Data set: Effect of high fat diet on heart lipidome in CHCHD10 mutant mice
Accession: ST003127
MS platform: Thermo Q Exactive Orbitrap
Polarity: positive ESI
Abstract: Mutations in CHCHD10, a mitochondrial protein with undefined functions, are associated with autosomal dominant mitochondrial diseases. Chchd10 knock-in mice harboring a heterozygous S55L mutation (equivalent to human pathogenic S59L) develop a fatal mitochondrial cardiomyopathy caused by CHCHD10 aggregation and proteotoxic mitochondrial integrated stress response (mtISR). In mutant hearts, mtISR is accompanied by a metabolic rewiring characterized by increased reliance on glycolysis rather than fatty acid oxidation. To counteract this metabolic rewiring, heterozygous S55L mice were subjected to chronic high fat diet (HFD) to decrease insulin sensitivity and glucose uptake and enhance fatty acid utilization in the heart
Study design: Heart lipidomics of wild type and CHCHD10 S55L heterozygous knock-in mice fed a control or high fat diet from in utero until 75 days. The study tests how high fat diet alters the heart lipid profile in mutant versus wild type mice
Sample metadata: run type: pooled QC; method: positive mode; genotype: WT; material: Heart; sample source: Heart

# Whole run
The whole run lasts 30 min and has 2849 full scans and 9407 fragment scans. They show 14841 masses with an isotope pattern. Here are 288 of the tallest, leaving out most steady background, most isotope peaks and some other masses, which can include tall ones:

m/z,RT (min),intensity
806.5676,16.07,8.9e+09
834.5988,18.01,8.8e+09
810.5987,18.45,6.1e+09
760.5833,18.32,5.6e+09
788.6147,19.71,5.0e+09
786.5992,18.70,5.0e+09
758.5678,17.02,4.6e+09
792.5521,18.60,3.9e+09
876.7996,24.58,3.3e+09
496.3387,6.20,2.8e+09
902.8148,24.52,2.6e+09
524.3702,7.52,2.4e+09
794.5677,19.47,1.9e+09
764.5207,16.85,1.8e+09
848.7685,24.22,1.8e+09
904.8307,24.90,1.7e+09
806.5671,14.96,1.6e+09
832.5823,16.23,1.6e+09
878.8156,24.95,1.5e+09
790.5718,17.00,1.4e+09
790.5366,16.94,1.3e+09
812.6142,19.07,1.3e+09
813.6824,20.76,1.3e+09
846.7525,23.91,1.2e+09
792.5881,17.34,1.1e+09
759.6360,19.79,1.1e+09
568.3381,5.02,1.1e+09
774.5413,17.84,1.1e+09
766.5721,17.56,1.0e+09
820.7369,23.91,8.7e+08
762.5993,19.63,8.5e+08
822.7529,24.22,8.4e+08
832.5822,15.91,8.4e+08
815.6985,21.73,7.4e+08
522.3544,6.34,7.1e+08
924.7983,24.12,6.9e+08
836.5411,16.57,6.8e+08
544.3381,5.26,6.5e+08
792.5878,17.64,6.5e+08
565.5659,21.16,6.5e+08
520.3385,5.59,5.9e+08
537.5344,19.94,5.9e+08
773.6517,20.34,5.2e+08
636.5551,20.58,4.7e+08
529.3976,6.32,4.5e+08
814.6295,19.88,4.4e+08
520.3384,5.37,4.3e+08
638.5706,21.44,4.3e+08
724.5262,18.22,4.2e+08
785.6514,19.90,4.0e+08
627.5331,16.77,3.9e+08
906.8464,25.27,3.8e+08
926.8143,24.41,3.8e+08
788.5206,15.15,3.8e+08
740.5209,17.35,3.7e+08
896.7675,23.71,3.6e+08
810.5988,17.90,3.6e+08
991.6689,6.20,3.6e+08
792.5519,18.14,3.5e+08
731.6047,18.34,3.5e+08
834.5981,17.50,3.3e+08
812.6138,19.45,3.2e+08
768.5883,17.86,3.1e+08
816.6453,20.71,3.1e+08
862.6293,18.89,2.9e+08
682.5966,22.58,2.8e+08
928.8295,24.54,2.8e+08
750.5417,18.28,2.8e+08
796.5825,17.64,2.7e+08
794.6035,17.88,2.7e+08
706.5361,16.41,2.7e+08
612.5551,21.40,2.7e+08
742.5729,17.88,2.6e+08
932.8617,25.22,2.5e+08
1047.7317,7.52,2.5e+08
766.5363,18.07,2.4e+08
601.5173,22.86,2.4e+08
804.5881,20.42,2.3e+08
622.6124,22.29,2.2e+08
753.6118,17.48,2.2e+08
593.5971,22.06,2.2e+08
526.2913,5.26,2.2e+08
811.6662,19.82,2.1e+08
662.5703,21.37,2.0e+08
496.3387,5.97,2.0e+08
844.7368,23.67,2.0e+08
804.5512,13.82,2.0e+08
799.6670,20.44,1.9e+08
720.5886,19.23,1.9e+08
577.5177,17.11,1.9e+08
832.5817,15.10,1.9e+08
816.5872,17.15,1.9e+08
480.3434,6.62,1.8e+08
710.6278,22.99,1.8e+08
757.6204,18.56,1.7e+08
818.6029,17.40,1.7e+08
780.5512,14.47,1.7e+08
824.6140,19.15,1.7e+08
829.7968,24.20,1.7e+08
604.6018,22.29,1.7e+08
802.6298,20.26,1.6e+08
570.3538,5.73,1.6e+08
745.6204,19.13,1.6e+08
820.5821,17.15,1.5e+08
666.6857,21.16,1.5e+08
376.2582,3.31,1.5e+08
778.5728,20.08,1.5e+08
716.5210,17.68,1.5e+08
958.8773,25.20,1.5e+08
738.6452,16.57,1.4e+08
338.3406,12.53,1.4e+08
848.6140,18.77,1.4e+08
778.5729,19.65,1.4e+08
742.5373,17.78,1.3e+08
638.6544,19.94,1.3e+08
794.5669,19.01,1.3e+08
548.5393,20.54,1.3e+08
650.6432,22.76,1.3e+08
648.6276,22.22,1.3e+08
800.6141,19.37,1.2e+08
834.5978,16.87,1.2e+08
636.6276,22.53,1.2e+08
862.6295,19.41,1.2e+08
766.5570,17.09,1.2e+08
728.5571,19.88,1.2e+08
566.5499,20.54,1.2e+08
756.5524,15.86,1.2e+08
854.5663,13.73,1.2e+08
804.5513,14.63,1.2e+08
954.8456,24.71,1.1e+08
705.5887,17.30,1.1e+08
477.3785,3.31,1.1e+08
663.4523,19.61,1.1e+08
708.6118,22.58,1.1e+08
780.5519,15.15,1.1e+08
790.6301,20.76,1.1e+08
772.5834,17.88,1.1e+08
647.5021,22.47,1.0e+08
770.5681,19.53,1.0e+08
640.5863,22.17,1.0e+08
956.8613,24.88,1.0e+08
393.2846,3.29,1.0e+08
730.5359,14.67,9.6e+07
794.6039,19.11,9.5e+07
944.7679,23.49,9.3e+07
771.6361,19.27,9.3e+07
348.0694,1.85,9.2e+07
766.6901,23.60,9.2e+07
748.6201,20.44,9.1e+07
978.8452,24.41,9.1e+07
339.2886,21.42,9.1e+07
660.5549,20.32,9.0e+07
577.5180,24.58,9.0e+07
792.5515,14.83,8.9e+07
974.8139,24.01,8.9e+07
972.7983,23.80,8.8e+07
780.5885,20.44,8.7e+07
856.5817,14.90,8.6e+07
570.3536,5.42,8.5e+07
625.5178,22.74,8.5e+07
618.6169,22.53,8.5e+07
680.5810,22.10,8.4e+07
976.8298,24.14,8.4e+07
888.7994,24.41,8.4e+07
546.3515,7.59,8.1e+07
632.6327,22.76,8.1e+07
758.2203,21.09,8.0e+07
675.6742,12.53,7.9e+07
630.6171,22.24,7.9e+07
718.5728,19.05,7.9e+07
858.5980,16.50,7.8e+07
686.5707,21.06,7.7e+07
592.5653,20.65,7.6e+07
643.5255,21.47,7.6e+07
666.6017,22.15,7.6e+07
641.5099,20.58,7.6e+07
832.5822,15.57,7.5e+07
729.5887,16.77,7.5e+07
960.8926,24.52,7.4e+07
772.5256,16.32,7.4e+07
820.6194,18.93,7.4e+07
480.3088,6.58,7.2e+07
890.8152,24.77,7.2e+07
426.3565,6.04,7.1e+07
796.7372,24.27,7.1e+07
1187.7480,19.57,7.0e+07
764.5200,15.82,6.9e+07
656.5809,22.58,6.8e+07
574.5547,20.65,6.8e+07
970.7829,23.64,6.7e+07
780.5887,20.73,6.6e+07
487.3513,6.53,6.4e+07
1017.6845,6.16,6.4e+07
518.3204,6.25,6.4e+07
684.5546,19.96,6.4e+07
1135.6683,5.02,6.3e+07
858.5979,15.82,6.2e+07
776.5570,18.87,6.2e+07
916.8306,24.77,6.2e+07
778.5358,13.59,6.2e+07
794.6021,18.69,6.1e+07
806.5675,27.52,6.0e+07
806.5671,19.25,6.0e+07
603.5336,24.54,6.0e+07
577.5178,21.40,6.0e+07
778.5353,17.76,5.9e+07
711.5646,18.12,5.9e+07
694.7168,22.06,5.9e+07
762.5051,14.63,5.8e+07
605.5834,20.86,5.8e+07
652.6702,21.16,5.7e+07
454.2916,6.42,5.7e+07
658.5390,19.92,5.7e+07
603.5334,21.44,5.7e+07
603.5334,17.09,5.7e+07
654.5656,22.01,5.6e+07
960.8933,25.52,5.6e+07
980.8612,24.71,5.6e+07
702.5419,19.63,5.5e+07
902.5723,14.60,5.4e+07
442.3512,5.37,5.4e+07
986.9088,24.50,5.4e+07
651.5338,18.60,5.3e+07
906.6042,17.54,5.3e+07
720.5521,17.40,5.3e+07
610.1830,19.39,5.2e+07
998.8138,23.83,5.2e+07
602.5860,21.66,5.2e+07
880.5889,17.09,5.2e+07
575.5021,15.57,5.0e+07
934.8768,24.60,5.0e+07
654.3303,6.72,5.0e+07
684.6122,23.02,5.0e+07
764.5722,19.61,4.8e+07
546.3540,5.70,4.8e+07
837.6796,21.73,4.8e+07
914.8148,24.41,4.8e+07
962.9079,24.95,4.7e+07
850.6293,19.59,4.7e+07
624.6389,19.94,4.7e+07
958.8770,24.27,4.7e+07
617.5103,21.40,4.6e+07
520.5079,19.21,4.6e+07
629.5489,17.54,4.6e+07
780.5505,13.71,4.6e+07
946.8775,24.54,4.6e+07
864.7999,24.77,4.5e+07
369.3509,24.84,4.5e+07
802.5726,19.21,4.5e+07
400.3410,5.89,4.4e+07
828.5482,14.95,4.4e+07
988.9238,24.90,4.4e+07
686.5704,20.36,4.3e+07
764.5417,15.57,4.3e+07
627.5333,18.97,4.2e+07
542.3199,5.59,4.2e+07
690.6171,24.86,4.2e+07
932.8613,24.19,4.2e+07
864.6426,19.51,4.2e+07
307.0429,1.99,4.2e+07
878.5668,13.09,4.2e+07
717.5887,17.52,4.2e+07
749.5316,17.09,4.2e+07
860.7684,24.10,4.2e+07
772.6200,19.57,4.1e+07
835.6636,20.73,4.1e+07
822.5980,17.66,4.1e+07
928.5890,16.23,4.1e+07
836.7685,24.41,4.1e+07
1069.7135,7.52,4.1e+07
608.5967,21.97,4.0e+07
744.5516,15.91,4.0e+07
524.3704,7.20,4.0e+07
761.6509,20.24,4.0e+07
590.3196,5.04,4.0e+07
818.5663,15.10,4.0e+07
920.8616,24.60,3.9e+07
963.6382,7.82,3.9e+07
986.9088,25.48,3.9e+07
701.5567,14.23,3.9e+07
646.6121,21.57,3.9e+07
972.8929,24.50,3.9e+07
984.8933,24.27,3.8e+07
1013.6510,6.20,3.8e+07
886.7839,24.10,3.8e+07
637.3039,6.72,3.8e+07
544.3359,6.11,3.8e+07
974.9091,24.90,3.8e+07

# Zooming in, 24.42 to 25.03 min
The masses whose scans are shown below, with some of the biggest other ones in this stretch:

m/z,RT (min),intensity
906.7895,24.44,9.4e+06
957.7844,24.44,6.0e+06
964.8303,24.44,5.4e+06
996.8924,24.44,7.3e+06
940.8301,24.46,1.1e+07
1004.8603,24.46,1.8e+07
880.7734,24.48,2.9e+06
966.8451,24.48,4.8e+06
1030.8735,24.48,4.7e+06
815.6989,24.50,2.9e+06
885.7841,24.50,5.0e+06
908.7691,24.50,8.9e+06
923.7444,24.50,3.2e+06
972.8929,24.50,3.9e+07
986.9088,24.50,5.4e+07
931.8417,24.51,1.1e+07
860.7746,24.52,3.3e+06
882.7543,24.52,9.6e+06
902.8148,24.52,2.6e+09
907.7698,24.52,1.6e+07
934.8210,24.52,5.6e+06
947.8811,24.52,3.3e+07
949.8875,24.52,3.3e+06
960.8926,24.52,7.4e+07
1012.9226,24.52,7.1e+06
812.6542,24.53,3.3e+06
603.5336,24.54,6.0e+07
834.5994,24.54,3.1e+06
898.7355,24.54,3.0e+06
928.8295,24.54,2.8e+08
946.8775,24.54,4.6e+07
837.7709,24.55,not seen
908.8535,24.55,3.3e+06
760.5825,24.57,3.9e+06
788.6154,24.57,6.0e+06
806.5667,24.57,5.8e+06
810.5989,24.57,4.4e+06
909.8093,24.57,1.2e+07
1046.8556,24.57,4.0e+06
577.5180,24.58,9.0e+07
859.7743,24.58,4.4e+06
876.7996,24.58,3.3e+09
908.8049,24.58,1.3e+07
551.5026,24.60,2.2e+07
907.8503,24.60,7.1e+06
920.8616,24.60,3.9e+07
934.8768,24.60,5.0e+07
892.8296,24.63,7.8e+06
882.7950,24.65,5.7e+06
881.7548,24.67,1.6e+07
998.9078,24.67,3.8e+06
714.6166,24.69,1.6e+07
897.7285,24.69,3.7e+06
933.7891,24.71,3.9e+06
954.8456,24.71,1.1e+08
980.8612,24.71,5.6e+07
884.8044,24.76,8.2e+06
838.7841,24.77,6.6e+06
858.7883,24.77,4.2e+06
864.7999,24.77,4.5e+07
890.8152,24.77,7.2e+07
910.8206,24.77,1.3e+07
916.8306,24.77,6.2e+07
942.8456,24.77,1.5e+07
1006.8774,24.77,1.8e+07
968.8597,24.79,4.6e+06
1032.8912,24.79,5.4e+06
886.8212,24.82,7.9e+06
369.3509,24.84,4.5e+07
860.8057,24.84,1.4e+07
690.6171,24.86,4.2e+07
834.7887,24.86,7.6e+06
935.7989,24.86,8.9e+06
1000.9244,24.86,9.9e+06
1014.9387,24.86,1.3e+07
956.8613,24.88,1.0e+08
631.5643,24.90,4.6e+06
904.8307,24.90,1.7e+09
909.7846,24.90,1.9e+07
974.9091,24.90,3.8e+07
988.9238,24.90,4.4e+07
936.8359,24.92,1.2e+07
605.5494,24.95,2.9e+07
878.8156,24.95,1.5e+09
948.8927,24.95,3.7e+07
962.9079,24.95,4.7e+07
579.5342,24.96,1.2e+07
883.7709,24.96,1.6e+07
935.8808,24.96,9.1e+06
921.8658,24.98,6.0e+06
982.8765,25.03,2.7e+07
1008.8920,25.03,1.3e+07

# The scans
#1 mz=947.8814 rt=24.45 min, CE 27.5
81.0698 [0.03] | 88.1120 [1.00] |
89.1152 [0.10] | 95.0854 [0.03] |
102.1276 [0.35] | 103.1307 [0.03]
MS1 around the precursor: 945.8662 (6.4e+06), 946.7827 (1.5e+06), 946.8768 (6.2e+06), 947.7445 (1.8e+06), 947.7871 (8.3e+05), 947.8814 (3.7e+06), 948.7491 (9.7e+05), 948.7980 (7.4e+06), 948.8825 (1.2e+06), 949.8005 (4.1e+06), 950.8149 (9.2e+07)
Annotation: Ion formula probably C60H116NO6+. What was isolated is the M+1 isotope of that ion.

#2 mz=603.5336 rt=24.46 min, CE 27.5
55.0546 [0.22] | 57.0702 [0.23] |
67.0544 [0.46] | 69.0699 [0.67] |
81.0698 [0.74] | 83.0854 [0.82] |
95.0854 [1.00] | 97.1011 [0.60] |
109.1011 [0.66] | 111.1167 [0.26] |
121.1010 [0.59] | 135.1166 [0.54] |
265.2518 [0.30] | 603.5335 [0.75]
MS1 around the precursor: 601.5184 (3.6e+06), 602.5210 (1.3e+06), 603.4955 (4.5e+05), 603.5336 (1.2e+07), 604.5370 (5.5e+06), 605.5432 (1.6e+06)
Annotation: The ion is C39H71O4+. Class: Glycerolipids.

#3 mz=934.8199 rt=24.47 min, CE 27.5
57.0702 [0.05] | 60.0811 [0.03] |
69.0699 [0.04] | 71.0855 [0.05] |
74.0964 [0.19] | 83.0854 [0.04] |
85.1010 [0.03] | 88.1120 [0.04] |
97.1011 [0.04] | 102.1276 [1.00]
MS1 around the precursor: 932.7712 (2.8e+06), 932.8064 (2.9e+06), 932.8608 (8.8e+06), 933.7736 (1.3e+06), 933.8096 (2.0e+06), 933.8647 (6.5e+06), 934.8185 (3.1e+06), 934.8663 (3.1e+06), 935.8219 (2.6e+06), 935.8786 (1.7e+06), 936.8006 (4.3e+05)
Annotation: Ion formula probably C61H108NO5+.

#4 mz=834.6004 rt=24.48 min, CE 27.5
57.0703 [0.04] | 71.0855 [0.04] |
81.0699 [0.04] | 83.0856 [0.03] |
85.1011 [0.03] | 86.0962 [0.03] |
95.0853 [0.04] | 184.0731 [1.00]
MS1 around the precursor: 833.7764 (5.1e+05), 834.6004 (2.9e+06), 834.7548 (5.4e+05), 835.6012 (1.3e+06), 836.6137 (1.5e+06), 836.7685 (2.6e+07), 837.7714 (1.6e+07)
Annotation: [M+H]+ of PC 40:6, C48H84NO8P (rule-based lipid annotation).

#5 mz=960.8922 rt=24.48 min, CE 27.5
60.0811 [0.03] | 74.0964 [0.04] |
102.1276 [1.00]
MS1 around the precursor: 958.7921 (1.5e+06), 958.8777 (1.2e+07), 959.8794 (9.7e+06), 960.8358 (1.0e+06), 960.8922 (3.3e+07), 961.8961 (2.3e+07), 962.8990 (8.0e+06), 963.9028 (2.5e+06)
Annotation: Ion formula probably C61H118NO6+. A better scan would help confirm this.

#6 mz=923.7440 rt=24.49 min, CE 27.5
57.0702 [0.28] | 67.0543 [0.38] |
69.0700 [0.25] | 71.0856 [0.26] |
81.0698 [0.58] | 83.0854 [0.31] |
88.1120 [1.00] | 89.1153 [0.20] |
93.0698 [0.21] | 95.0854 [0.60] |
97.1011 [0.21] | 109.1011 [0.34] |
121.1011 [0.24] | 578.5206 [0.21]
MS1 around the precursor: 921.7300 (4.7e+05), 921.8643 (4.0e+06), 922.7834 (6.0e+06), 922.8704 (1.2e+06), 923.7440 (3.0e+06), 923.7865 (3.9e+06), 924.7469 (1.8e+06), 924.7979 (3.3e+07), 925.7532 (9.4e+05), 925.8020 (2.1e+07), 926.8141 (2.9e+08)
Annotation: The ion is C57H104KO6+. This ion alone may not settle the call. The spectrum may be mixed.

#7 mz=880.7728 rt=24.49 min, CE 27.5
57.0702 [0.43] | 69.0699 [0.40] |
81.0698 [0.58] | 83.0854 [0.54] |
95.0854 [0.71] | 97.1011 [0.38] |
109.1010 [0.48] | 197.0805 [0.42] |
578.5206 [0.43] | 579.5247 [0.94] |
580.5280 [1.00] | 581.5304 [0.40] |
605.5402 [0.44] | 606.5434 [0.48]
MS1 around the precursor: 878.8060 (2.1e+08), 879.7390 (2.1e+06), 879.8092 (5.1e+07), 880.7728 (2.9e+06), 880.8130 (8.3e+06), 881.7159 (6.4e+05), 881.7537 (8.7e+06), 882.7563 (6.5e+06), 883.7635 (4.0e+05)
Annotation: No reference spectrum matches. Formula: undetermined. Low-mass fragments fit 109.1010 C8H13+, 95.0854 C7H11+, 83.0854 C6H11+, 81.0698 C6H9+, 57.0702 C4H9+. The spectrum may be mixed.

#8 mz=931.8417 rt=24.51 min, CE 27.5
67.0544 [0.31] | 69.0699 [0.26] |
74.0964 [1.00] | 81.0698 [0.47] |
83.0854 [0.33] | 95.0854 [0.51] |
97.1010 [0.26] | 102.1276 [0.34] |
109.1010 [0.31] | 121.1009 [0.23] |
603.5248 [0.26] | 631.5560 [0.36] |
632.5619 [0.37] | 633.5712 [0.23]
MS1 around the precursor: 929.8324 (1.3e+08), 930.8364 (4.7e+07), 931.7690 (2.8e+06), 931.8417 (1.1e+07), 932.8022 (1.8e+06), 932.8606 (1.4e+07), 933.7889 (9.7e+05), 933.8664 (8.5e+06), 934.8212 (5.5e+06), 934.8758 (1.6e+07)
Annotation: The ion is C58H111N2O6+. This ion alone may not settle the call.

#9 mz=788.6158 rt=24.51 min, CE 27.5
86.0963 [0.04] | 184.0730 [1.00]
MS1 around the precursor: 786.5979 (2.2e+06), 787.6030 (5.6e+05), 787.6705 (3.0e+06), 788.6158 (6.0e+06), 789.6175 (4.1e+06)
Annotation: Level 3: PC 36:1 | C44H86NO8P | [M+H]+.

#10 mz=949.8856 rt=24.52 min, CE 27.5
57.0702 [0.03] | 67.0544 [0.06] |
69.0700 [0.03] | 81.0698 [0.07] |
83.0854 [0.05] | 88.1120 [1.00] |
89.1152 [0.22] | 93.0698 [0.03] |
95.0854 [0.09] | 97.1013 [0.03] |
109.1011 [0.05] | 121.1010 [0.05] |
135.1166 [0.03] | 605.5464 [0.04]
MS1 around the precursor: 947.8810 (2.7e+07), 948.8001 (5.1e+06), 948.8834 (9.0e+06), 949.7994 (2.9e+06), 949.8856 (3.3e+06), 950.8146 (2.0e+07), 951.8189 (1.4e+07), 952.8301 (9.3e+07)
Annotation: The ion is C59H117N2O6+. This ion alone may not settle the call.

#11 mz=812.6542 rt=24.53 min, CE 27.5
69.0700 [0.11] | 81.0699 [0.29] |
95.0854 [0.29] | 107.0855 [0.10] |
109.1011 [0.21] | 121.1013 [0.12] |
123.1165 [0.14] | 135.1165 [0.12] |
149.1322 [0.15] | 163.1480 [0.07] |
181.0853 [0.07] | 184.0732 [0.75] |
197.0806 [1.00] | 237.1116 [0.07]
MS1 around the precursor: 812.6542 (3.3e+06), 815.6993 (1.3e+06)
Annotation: Precursor ion composition C47H91NO7P+; no structure assigned.

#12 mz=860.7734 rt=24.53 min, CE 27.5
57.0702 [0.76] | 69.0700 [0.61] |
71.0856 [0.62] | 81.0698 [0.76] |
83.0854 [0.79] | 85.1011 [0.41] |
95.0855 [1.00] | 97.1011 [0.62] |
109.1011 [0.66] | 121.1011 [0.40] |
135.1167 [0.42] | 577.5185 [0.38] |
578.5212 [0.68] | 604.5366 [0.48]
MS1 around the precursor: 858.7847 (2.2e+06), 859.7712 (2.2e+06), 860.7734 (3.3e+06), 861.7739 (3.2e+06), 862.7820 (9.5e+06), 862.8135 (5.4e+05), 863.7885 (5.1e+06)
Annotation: Ion formula probably C55H103O6+.

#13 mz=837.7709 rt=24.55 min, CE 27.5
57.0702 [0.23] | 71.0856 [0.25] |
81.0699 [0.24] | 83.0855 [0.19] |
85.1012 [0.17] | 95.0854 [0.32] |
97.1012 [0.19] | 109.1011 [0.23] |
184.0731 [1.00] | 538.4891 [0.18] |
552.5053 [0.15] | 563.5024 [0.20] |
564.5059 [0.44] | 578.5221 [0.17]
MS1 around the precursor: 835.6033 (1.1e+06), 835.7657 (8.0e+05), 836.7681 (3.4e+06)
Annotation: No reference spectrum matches. Formula: undetermined. Low-mass fragments fit 109.1011 C8H13+, 95.0854 C7H11+, 81.0699 C6H9+, 71.0856 C5H11+, 57.0702 C4H9+.

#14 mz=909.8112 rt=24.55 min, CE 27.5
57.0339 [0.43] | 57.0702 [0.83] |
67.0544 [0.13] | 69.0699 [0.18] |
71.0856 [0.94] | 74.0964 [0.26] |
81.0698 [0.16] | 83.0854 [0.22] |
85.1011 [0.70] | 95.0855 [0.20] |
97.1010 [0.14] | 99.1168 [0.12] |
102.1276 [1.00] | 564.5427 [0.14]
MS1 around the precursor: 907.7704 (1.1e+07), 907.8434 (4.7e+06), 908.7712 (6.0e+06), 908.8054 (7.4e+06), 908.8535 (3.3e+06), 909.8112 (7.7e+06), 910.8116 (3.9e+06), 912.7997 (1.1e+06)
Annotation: Ion formula probably C59H106NO5+. What was isolated is the M+1 isotope of that ion.

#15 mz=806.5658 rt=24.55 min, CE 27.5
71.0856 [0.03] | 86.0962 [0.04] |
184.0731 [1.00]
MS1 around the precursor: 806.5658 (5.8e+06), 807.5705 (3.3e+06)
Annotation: PC 38:6, C46H80NO8P, [M+H]+; phosphatidylcholine by its class-specific fragments.

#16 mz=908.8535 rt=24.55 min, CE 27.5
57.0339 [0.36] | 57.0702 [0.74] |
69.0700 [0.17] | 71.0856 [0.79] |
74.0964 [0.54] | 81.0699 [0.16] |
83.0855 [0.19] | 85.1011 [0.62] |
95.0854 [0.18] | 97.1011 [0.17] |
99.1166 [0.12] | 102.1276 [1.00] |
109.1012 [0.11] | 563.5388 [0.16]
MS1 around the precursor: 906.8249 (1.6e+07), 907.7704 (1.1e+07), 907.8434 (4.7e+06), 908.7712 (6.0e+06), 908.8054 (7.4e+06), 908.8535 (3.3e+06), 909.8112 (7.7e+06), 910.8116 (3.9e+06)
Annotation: Ion formula probably C57H112NO6+. What was isolated is the M+2 isotope of that ion. The spectrum may be mixed.

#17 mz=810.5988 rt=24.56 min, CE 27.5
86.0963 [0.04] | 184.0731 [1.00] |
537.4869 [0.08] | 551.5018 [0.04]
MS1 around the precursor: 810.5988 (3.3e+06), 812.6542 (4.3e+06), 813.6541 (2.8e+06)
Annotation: C46H85NO8P+; most likely C46H84NO8P as [M+H]+. No structure assigned. Class: Glycerophospholipids.

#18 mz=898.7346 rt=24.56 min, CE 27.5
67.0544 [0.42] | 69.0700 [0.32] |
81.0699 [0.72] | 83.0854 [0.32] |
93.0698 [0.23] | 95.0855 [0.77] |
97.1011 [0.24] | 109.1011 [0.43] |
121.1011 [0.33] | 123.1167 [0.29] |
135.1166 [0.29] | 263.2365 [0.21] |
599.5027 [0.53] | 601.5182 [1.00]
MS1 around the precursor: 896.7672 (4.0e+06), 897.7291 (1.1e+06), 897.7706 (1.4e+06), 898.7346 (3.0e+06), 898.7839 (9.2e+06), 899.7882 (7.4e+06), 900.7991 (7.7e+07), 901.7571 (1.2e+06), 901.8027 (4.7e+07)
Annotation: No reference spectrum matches. Formula: undetermined. Low-mass fragments fit 121.1011 C9H13+, 109.1011 C8H13+, 95.0855 C7H11+, 81.0699 C6H9+, 67.0544 C5H7+. The spectrum may be mixed.

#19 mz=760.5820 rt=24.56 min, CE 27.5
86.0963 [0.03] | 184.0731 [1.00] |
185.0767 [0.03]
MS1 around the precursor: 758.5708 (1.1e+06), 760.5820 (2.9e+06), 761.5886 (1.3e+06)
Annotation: C42H83NO8P+; most likely C42H82NO8P as [M+H]+. No structure assigned. Class: Glycerophospholipids.

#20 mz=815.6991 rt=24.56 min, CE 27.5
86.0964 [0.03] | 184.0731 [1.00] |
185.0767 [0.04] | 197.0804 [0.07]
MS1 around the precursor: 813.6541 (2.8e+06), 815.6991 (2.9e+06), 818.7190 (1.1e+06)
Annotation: [M+H]+ of SM 42:1;O2, C47H95N2O6P (rule-based lipid annotation).

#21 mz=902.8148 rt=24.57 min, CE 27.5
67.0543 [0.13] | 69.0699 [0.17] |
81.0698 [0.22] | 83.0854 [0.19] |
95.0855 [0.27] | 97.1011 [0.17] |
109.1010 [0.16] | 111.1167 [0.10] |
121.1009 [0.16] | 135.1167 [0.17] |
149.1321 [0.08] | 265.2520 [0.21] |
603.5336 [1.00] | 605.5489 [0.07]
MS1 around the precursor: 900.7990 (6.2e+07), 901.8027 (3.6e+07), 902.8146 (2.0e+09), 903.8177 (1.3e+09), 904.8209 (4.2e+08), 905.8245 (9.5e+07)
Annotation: Appears at about the same time as scan 6, and the two masses fit one molecule, C57H104O6, as [M+K]+ there and [M+NH4]+ here. Lipid: TG 54:3 (C57H104O6, [M+NH4]+).

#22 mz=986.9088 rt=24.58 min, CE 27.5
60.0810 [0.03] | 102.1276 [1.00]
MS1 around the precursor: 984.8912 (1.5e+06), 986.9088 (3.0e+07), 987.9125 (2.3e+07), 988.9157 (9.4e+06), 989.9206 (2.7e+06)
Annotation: Ion formula probably C63H120NO6+.

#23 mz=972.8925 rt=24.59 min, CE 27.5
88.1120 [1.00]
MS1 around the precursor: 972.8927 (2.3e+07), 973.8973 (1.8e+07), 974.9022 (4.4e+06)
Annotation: Ion formula probably C62H118NO6+. A better scan would help confirm this.

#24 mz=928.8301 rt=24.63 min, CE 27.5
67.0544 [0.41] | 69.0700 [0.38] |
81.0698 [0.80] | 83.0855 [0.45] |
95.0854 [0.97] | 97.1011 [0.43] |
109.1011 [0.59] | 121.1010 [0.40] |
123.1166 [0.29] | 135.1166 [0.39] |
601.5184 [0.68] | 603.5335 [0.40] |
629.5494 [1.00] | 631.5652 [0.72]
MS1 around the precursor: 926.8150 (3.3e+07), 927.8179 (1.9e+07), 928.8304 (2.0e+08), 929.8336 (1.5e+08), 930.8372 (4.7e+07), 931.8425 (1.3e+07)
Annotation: triacylglycerol; TG 56:4; C59H106O6; [M+NH4]+. Sum composition; the individual chains are not resolved.

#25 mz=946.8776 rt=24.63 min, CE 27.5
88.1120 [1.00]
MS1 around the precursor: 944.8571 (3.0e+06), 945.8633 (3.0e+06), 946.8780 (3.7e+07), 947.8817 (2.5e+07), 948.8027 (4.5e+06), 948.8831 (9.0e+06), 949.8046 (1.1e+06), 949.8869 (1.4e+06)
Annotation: Ion formula probably C60H116NO6+. A better scan would help confirm this.

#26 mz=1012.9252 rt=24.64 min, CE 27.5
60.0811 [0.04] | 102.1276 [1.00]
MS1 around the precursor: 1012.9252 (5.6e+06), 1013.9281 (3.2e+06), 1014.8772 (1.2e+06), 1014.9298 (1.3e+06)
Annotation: Ion formula probably C65H122NO6+.

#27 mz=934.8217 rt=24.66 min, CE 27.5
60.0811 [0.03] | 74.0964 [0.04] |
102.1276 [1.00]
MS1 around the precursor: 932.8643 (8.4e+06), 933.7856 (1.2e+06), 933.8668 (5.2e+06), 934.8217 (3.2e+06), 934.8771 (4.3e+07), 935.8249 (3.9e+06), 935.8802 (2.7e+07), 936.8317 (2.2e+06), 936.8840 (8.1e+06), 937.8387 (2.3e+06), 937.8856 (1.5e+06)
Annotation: Ion formula probably C61H108NO5+. The spectrum may be mixed.

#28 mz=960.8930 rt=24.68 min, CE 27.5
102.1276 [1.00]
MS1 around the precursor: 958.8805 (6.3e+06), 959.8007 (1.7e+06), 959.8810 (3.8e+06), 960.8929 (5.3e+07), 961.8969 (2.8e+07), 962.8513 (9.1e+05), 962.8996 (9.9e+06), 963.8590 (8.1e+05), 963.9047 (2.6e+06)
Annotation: Ion formula probably C61H118NO6+. A better scan would help confirm this.

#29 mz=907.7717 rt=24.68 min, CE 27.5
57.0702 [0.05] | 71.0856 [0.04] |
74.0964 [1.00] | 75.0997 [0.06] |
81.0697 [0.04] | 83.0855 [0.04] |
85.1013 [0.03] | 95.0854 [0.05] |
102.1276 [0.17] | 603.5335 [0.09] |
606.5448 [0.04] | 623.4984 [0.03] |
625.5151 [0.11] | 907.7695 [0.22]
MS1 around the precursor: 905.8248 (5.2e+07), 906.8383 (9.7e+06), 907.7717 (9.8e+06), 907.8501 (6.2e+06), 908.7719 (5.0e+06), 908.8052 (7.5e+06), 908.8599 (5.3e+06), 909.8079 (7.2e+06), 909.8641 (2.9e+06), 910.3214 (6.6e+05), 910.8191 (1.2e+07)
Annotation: Elutes with scan 21, and together they fit one molecule, C57H104O6, as [M+NH4]+ there and [M+Na]+ here. That would make the ion C57H104NaO6+.

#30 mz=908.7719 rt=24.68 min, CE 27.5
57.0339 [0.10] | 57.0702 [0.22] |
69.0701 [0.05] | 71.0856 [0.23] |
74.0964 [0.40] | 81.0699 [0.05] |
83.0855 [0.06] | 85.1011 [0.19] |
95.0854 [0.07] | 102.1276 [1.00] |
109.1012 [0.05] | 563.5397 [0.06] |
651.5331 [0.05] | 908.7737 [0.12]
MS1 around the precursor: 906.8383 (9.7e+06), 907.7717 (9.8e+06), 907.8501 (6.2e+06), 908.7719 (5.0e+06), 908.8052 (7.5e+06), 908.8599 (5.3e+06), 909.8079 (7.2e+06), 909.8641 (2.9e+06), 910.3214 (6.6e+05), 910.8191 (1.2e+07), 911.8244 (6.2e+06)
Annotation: Ion formula probably C57H104NaO6+. What was isolated is the M+1 isotope of that ion. The spectrum may be mixed.

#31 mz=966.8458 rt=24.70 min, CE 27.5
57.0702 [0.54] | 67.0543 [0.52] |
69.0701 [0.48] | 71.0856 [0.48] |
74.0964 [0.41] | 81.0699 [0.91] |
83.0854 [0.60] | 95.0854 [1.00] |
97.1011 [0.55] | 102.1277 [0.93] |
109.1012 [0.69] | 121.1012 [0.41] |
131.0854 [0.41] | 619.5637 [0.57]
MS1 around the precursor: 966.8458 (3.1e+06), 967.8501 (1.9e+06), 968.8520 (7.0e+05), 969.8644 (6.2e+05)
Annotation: The ion is C62H112NO6+.

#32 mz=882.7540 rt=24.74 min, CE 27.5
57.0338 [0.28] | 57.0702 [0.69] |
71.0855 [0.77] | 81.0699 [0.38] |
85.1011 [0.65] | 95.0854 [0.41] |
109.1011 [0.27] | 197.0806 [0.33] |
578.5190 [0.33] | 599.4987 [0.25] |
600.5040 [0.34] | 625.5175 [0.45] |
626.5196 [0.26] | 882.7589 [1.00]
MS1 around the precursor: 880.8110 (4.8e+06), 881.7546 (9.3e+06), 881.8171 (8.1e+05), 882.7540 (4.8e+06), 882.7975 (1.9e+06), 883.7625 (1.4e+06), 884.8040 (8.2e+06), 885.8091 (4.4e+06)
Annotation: Ion formula probably C55H102NaO6+.

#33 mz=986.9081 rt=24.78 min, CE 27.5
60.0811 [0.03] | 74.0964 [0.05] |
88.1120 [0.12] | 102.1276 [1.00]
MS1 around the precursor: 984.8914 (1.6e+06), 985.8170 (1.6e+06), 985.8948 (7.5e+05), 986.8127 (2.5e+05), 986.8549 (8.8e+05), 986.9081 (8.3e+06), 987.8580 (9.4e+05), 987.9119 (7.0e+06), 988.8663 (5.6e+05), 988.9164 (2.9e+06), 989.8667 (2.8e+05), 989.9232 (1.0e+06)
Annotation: Ion formula probably C63H120NO6+. Class: Glycerolipids.

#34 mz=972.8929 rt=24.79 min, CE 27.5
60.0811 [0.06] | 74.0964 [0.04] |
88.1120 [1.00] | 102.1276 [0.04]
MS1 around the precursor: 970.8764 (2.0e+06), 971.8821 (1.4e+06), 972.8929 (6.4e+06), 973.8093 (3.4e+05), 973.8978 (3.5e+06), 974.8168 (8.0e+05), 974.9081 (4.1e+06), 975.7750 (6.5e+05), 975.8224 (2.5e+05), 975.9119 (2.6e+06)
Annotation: Ion formula probably C62H118NO6+.

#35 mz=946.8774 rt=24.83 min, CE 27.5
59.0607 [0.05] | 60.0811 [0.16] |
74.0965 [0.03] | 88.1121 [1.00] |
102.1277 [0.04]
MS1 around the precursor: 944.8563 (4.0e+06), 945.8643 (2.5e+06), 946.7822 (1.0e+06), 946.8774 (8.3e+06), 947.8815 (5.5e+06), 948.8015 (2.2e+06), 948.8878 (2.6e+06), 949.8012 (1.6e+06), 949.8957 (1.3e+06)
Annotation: Ion formula probably C60H116NO6+.

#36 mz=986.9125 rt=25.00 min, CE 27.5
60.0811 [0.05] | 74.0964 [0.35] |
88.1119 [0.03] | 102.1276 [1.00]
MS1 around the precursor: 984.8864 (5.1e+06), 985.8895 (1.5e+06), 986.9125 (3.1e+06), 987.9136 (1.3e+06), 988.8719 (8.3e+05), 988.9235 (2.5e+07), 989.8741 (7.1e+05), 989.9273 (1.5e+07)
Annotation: Ion formula probably C63H120NO6+.

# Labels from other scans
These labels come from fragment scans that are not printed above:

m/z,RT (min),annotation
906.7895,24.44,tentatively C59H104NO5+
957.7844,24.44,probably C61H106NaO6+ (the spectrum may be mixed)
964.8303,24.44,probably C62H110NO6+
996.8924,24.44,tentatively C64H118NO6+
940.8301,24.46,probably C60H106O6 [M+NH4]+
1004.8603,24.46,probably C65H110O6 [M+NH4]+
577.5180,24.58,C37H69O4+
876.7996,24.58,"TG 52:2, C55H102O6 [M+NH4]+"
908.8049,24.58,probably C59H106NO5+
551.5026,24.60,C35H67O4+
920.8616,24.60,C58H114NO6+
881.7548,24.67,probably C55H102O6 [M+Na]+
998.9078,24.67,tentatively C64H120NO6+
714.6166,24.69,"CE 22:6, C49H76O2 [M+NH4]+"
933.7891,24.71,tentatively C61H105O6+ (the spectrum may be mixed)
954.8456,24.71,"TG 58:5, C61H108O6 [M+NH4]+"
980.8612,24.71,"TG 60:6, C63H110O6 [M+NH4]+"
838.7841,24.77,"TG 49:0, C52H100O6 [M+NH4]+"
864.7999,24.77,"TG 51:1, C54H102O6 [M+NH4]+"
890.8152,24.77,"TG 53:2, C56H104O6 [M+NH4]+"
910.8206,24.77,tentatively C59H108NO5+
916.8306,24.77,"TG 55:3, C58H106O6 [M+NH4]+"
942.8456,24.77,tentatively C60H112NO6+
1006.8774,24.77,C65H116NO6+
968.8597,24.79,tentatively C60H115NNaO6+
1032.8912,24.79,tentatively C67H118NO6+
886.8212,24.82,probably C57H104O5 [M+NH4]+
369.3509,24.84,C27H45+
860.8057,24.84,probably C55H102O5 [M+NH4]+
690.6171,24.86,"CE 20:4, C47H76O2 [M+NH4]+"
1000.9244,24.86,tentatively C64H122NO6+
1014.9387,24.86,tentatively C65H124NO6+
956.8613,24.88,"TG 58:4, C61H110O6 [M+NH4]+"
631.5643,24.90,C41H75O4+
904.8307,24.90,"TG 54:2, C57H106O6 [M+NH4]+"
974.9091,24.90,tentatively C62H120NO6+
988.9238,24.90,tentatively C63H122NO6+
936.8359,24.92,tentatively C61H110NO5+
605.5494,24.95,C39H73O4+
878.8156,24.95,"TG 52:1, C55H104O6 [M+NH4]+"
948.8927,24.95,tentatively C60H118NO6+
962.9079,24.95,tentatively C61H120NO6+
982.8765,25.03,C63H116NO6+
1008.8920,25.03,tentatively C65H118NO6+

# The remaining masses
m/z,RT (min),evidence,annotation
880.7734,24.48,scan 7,no label
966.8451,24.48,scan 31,C62H112NO6+
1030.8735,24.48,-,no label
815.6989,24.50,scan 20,"SM 42:1;O2, C47H95N2O6P [M+H]+"
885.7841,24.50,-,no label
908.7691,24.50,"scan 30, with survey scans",probably an isotope peak of 907.7698
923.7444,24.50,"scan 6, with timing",probably [M+K]+ of the molecule that gives 902.8148 (TG 54:3)
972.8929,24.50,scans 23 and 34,tentatively C62H118NO6+
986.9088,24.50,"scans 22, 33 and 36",tentatively C63H120NO6+
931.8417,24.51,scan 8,probably C58H111N2O6+
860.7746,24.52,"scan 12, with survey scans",probably an isotope peak of 859.7743
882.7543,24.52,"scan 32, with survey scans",probably an isotope peak of 881.7548
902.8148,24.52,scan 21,"TG 54:3, C57H104O6 [M+NH4]+"
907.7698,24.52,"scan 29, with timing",probably [M+Na]+ of the molecule that gives 902.8148 (TG 54:3)
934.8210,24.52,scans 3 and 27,tentatively C61H108NO5+
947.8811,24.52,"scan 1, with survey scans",probably an isotope peak of 946.8775
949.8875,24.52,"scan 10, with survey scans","probably an isotope peak of 946.8775, and not the ion that its scan alone suggests"
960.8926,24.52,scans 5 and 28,tentatively C61H118NO6+
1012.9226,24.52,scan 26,tentatively C65H122NO6+
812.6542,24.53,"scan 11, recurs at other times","C47H91NO7P+ (perhaps background, or a peak's tail)"
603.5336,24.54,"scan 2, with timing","C39H71O4+, probably an in-source fragment of the molecule that gives 902.8148 (TG 54:3)"
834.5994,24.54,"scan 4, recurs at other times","PC 40:6, C48H84NO8P [M+H]+ (perhaps background, or a peak's tail)"
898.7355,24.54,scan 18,no label
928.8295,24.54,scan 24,"TG 56:4, C59H106O6 [M+NH4]+"
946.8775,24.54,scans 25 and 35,tentatively C60H116NO6+
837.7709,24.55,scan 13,no label
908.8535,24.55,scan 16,perhaps an isotope peak of C57H112NO6+
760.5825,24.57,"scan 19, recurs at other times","probably C42H82NO8P [M+H]+ (perhaps background, or a peak's tail)"
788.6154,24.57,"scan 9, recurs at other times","PC 36:1, C44H86NO8P [M+H]+ (perhaps background, or a peak's tail)"
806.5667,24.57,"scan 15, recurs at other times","PC 38:6, C46H80NO8P [M+H]+ (perhaps background, or a peak's tail)"
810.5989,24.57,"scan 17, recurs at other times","probably C46H84NO8P [M+H]+ (perhaps background, or a peak's tail)"
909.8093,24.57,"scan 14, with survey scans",probably an isotope peak of 908.8049
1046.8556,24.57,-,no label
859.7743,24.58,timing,probably [M+H]+ of the molecule that gives 876.7996 (TG 52:2)
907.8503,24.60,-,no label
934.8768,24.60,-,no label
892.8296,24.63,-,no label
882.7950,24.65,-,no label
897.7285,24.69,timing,probably [M+K]+ of the molecule that gives 881.7548 (C55H102O6)
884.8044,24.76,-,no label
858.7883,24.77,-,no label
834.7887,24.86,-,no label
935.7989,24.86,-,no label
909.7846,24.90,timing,probably [M+Na]+ of the molecule that gives 904.8307 (TG 54:2)
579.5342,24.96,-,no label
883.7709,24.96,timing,probably [M+Na]+ of the molecule that gives 878.8156 (TG 52:1)
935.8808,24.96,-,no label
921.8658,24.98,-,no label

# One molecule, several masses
- At 24.52 min, 4 masses probably come from one molecule, TG 54:3 (C57H104O6): 902.8148 [M+NH4]+, 907.7698 [M+Na]+, 923.7444 [M+K]+ and 603.5336 fragment.
- At 24.58 min, 2 masses probably come from one molecule, TG 52:2 (C55H102O6): 876.7996 [M+NH4]+ and 859.7743 [M+H]+.
- At 24.67 min, 2 masses probably come from one molecule, C55H102O6: 881.7548 [M+Na]+ and 897.7285 [M+K]+.
- At 24.90 min, 2 masses probably come from one molecule, TG 54:2 (C57H106O6): 904.8307 [M+NH4]+ and 909.7846 [M+Na]+.
- At 24.95 min, 2 masses probably come from one molecule, TG 52:1 (C55H104O6): 878.8156 [M+NH4]+ and 883.7709 [M+Na]+.